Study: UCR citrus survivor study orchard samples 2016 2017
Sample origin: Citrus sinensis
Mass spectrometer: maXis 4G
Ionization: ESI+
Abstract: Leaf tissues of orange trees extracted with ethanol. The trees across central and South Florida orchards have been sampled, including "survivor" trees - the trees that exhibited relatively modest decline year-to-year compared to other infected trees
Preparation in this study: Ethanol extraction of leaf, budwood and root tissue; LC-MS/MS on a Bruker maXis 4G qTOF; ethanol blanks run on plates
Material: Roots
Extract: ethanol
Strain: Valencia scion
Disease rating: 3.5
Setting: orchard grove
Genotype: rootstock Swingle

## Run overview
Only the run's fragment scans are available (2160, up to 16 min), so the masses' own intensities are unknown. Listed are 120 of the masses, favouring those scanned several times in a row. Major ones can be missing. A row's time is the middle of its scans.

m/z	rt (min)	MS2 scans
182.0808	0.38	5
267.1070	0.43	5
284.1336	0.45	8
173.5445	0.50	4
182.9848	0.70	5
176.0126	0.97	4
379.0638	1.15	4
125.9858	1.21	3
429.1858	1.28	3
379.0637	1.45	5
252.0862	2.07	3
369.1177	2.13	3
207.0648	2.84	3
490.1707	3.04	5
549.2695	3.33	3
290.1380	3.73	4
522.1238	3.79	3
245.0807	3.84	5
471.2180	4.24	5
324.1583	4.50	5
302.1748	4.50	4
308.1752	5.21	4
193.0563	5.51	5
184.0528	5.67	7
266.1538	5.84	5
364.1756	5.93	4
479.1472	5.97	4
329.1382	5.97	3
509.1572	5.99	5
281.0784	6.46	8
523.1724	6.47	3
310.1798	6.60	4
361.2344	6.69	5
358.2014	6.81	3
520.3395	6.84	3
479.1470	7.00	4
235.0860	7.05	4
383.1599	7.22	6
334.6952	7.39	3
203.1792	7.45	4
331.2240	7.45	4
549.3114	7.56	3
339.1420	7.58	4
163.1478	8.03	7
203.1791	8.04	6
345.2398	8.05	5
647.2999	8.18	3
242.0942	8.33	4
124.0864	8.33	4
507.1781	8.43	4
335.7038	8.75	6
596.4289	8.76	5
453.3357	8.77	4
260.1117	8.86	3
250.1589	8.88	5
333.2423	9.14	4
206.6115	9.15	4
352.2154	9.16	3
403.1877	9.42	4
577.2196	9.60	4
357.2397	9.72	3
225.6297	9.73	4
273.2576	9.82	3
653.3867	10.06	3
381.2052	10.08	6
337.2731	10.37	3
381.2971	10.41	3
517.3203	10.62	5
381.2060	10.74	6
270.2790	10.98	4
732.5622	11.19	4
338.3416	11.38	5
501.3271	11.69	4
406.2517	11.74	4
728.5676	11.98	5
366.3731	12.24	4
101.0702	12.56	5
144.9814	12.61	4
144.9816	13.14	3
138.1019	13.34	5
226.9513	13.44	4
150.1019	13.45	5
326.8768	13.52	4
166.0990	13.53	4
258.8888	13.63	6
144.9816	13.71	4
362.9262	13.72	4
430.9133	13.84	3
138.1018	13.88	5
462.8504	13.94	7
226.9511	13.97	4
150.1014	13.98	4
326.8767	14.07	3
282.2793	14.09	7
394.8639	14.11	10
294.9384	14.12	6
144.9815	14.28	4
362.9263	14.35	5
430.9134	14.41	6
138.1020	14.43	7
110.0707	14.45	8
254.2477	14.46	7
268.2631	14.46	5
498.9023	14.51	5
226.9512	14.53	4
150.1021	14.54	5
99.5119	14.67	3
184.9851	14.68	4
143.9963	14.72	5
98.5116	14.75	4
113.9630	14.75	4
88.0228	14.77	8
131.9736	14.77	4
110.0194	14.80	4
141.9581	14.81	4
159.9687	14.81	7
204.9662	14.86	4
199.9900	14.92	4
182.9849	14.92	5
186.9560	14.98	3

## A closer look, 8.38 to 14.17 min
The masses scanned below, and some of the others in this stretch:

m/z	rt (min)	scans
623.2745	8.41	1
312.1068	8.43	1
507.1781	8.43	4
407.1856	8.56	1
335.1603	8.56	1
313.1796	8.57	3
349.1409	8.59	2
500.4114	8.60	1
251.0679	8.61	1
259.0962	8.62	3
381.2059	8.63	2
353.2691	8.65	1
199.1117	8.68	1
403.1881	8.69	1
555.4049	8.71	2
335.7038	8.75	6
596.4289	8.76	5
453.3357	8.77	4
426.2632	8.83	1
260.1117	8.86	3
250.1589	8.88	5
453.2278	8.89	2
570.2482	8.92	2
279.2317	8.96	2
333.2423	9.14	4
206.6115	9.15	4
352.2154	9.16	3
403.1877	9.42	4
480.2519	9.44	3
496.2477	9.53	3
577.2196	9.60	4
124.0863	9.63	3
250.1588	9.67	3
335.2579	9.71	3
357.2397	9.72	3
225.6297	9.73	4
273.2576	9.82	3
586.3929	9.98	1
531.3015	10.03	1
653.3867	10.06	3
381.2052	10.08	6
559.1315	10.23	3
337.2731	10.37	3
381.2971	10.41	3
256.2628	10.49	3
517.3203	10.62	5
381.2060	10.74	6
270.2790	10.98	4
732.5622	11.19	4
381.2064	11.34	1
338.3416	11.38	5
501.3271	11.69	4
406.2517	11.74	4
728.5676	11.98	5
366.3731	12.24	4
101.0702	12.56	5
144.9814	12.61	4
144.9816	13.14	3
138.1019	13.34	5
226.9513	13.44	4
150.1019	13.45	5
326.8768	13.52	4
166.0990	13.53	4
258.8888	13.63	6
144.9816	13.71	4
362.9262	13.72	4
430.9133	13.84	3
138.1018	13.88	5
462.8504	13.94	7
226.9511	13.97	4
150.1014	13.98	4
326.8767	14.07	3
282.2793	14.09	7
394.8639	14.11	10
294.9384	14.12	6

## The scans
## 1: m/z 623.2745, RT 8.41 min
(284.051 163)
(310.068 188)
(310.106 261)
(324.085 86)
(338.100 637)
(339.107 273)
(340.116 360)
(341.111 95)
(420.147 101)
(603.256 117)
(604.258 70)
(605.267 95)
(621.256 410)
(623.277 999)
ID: Ranked ion formulas (unconfirmed): C37H39N2O7+, score 0.20. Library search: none.

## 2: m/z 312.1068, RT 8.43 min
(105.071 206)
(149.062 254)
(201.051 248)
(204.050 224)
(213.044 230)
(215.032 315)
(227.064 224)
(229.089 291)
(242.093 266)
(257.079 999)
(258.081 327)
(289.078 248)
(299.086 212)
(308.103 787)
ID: Low-mass fragments fit 105.071 C8H9+. Formula: undetermined. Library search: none.

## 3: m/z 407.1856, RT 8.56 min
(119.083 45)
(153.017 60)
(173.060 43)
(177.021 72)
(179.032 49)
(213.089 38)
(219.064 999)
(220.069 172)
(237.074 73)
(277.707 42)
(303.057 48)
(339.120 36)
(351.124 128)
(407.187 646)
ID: Ion formula probably C25H27O5+. A better scan would help confirm this.
Fragment ions: m/z 173.060 C11H9O2+; m/z 219.064 C12H11O4+; m/z 237.074 C12H13O5+; m/z 351.124 C21H19O5+; m/z 407.187 precursor
Chance of each structure for C25H26O5 [M+H]+: 0.21 CC(C)=CCc1cccc(C2CC(=O)c3c(O)cc4c(c3O2)C=CC(C)(C)O4)c1O; 0.05 CC(C)=CCc1cc(C2CC(=O)c3c(O)cc4c(c3O2)C=CC(C)(C)O4)ccc1O; 0.04 CC(C)=CCC1C(=O)c2c(O)cc3c(c2OC1c1ccc(O)cc1)C=CC(C)(C)O3; 0.03 CC(C)=CCc1cc(C2CC(=O)c3c(cc4c(c3O)C=CC(C)(C)O4)O2)ccc1O; 0.67 other

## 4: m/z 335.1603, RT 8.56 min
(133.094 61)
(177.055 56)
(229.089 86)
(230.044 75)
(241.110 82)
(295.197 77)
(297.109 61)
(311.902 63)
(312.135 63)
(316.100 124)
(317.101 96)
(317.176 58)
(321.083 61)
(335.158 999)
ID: Ion formula C20H24NaO3+; adduct and structure open. Another ion of the same compound would help confirm this.

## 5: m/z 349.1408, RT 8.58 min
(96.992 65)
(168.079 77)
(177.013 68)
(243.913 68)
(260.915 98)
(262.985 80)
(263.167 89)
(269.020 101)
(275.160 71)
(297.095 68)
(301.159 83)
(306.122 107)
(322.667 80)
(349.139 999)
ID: Ion formula probably C20H22NaO4+. Another ion of the same compound would help confirm this.

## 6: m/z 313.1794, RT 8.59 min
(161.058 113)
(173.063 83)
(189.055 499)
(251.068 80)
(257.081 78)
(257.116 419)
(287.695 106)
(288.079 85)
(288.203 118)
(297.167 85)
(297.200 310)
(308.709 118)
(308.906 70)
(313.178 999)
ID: Ion formula probably C20H25O3+.

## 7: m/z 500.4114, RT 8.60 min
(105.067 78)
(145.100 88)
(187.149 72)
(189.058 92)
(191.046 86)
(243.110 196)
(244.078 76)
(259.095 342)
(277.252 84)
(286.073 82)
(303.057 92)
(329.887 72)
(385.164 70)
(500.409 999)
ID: Formula: undetermined. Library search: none.

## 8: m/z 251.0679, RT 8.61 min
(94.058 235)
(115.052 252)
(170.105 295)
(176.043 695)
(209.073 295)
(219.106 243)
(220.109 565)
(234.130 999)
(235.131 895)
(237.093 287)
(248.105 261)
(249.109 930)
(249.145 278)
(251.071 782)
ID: Ion formula C14H12NaO3+; adduct and structure open. Another ion of the same compound would help confirm this. Some main peaks are unassigned, so the spectrum may be mixed.

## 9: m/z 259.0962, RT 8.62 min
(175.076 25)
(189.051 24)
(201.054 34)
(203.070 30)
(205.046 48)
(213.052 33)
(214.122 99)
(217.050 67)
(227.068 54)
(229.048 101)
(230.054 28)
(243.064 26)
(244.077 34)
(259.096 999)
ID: Ion formula C15H15O4+; adduct and structure open. A better scan would help confirm this.

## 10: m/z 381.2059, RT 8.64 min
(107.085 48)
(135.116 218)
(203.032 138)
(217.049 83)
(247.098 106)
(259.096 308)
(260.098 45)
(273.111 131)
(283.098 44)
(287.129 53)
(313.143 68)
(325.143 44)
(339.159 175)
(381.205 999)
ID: Ion C24H29O4+, likely [M+H]+ of C24H28O4; structure open.
Fragment ions: m/z 107.085 C8H11+; m/z 135.116 C10H15+; m/z 203.032 C11H7O4+; m/z 217.049 C12H9O4+; m/z 247.098 C14H15O4+; m/z 259.096 C15H15O4+; m/z 273.111 C16H17O4+; m/z 283.098 C17H15O4+; m/z 287.129 C17H19O4+; m/z 313.143 C19H21O4+; m/z 325.143 C20H21O4+; m/z 339.159 C21H23O4+; m/z 381.205 precursor
Chance of each structure for C24H28O4 [M+H]+: 0.09 Kinocoumarin, C=CC(C)(C)C1=Cc2c(c(C(C)(C)C=C)c3oc(=O)ccc3c2O)OC1(C)C; 0.06 Clausarin, C=CC(C)(C)c1cc2c(O)c3c(c(C(C)(C)C=C)c2oc1=O)OC(C)(C)C=C3; 0.85 other

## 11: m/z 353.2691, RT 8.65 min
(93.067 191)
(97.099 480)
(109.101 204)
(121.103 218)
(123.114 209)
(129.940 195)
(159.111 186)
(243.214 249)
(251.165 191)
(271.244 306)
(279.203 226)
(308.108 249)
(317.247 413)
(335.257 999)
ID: Ion formula C21H37O4+; adduct and structure open. Some main peaks are unassigned, so the spectrum may be mixed.

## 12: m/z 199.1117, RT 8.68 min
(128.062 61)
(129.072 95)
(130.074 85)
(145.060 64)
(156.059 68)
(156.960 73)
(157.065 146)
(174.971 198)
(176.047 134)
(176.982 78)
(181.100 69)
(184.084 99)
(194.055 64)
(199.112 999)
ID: Ion formula probably C14H15O+.

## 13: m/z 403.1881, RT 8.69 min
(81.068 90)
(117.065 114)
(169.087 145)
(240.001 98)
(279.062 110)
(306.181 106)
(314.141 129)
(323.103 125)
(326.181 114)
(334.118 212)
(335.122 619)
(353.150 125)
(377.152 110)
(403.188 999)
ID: Appears at about the same time as scan 10, and together they fit one molecule, C24H28O4, as [M+H]+ there and [M+Na]+ here. The ion is then C24H28NaO4+.

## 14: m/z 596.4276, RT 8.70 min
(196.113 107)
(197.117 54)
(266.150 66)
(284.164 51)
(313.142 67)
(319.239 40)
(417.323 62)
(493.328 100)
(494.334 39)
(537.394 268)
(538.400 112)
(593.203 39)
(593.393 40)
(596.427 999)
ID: Ranked ion formulas (unconfirmed): C30H63NO8P+, score 0.29. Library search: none.

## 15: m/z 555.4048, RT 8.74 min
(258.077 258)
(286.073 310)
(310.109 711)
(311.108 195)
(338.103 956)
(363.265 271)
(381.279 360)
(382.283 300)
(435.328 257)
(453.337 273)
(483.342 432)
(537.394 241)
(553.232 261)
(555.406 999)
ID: Ion C35H55O5+, likely [M+H-2H2O]+ of C35H58O7; structure open.

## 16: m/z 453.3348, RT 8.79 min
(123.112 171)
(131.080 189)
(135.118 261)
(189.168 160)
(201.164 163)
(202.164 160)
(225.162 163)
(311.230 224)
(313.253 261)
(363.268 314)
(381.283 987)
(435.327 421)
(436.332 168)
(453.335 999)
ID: Ion formula probably C30H45O3+.

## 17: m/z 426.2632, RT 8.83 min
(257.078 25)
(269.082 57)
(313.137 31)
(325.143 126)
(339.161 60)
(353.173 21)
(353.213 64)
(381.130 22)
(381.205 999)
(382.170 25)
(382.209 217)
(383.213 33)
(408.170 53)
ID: Ion formula probably C26H36NO4+. A better scan would help confirm this.
Fragment ions: m/z 269.082 C16H13O4+; m/z 325.143 C20H21O4+; m/z 339.161 C21H23O4+; m/z 353.213 C23H29O3+; m/z 381.205 C24H29O4+

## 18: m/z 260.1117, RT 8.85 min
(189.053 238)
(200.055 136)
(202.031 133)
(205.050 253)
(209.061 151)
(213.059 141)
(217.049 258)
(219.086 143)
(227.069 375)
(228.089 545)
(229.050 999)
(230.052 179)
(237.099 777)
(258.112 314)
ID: Likely calcium adduct ion: CaC11H24O2S+.

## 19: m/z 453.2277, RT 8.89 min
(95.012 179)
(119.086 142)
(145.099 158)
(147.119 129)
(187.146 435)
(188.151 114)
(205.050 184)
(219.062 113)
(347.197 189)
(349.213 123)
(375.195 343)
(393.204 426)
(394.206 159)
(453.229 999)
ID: Ion formula probably C27H33O6+.
Fragment ions: m/z 95.012 C5H3O2+; m/z 119.086 C9H11+; m/z 187.146 C14H19+; m/z 205.050 C11H9O4+; m/z 347.197 C24H27O2+; m/z 349.213 C24H29O2+; m/z 375.195 C25H27O3+; m/z 393.204 C25H29O4+; m/z 453.229 precursor
Chance of each structure for C27H32O6 [M+H]+: 0.20 CC(=O)OC1CCC2(C)C3=CCC4(C)C(C(C)=O)CCC4C34C=CC2(C1)C1C(=O)OC(=O)C14; 0.80 other

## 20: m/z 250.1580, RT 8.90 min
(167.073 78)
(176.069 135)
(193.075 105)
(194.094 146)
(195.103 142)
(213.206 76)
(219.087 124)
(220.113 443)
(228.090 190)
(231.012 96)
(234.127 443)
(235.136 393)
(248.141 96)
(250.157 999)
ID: Ion C18H20N+, likely [M+H]+ of C18H19N; structure open.

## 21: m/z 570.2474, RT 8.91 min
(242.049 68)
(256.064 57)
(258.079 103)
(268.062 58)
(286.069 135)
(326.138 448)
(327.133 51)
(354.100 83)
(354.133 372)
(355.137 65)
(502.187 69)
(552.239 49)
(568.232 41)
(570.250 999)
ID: Mass differences fit H2O to 552.239, C5H8 to 502.187. Ranked ion formulas (unconfirmed): C26H40N3O9S+, score 0.16. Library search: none.

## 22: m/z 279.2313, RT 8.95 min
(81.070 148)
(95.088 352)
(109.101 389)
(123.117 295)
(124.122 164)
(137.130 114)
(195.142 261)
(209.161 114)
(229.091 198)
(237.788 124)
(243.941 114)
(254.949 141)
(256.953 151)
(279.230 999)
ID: Ion formula probably C18H31O2+.

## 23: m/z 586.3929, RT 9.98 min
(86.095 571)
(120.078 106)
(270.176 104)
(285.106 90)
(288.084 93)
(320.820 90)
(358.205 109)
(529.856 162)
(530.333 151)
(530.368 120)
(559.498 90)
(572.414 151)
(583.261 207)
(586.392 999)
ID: Mass differences fit C4H8 to 530.333. Low-mass fragments fit 86.095 C5H12N+. Formula: undetermined. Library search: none.

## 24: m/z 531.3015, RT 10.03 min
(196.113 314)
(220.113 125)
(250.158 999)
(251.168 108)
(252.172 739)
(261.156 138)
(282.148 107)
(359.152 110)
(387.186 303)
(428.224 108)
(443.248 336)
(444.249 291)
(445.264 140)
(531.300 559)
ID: Ranked ion formulas (unconfirmed): C24H43N4O9+, score 0.15. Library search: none.

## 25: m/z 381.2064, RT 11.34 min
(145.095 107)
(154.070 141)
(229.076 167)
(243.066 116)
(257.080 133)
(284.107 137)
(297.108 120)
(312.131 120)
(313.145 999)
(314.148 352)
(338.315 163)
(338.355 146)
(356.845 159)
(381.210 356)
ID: Ion formula probably C24H29O4+. A better scan would help confirm this. Some main peaks are unassigned, so the spectrum may be mixed.

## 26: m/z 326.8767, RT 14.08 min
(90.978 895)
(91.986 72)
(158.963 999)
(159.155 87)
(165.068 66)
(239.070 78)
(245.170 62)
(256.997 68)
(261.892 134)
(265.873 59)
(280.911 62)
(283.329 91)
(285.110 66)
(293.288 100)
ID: Likely inorganic or metal-containing ion. A better scan would help confirm this.

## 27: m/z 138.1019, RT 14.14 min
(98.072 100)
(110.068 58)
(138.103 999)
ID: Ion C7H12N3+, likely [M+H]+ of C7H11N3; structure open. A better scan would help confirm this.
Fragment ions: m/z 98.072 C4H8N3+; m/z 138.103 precursor

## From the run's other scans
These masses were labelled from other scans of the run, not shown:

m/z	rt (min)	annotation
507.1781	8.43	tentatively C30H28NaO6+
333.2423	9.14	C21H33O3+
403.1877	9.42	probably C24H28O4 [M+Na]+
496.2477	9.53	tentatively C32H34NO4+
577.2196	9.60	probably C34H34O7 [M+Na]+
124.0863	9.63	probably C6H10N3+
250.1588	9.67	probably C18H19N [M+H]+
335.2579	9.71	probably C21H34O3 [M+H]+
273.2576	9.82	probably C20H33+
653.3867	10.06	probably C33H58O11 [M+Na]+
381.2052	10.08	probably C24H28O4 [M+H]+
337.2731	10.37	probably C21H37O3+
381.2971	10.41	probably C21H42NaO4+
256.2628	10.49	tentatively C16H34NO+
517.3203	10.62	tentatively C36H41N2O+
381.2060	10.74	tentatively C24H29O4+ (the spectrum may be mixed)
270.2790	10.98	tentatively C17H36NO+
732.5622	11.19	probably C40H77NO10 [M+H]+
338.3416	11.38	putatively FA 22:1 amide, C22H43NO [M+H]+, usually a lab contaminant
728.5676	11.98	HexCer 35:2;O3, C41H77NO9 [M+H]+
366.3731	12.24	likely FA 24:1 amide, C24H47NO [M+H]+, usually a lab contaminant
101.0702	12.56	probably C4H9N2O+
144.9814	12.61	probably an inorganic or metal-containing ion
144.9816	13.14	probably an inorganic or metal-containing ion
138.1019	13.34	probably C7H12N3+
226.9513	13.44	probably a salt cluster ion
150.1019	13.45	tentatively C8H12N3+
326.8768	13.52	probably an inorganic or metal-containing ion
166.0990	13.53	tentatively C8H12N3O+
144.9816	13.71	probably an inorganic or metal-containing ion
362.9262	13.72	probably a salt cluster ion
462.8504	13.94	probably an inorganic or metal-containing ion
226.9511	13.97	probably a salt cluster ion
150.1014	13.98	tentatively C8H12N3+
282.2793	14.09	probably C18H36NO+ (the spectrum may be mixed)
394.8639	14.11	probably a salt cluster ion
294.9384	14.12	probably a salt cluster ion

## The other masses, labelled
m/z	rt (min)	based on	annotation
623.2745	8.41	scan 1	no label
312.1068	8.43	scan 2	no label
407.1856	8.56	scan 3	tentatively C25H27O5+
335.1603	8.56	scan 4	probably C20H24NaO3+
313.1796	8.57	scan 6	tentatively C20H25O3+
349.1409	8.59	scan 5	tentatively C20H22NaO4+
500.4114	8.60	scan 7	no label
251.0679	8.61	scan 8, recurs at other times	probably C14H12NaO3+ (the spectrum may be mixed) (perhaps background, or a peak's tail)
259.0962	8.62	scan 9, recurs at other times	probably C15H15O4+ (perhaps background, or a peak's tail)
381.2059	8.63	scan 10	probably C24H28O4 [M+H]+
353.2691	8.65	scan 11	probably C21H37O4+ (the spectrum may be mixed)
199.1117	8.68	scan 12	tentatively C14H15O+
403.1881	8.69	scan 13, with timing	probably [M+Na]+ of the molecule that gives 381.2059 (C24H28O4)
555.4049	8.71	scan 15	probably C35H58O7 [M+H-2H2O]+
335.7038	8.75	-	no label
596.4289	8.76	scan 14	no label
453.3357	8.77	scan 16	tentatively C30H45O3+
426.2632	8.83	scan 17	tentatively C26H36NO4+
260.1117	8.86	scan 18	probably a calcium adduct ion
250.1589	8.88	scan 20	probably C18H19N [M+H]+
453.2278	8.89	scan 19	tentatively C27H33O6+
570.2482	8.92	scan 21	no label
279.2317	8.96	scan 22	tentatively C18H31O2+
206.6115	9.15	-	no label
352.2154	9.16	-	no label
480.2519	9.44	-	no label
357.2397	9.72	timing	probably [M+Na]+ of the molecule that gives 335.2579 (C21H34O3)
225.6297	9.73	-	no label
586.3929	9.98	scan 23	no label
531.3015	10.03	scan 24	no label
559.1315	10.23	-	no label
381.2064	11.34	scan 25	tentatively C24H29O4+ (the spectrum may be mixed)
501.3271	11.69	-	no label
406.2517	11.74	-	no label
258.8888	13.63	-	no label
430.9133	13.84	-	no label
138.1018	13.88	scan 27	probably C7H11N3 [M+H]+
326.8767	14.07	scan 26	probably an inorganic or metal-containing ion

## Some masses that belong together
- At 8.63 min, 2 masses probably come from one molecule, C24H28O4: 381.2059 [M+H]+ and 403.1881 [M+Na]+.
- At 9.71 min, 2 masses probably come from one molecule, C21H34O3: 335.2579 [M+H]+ and 357.2397 [M+Na]+.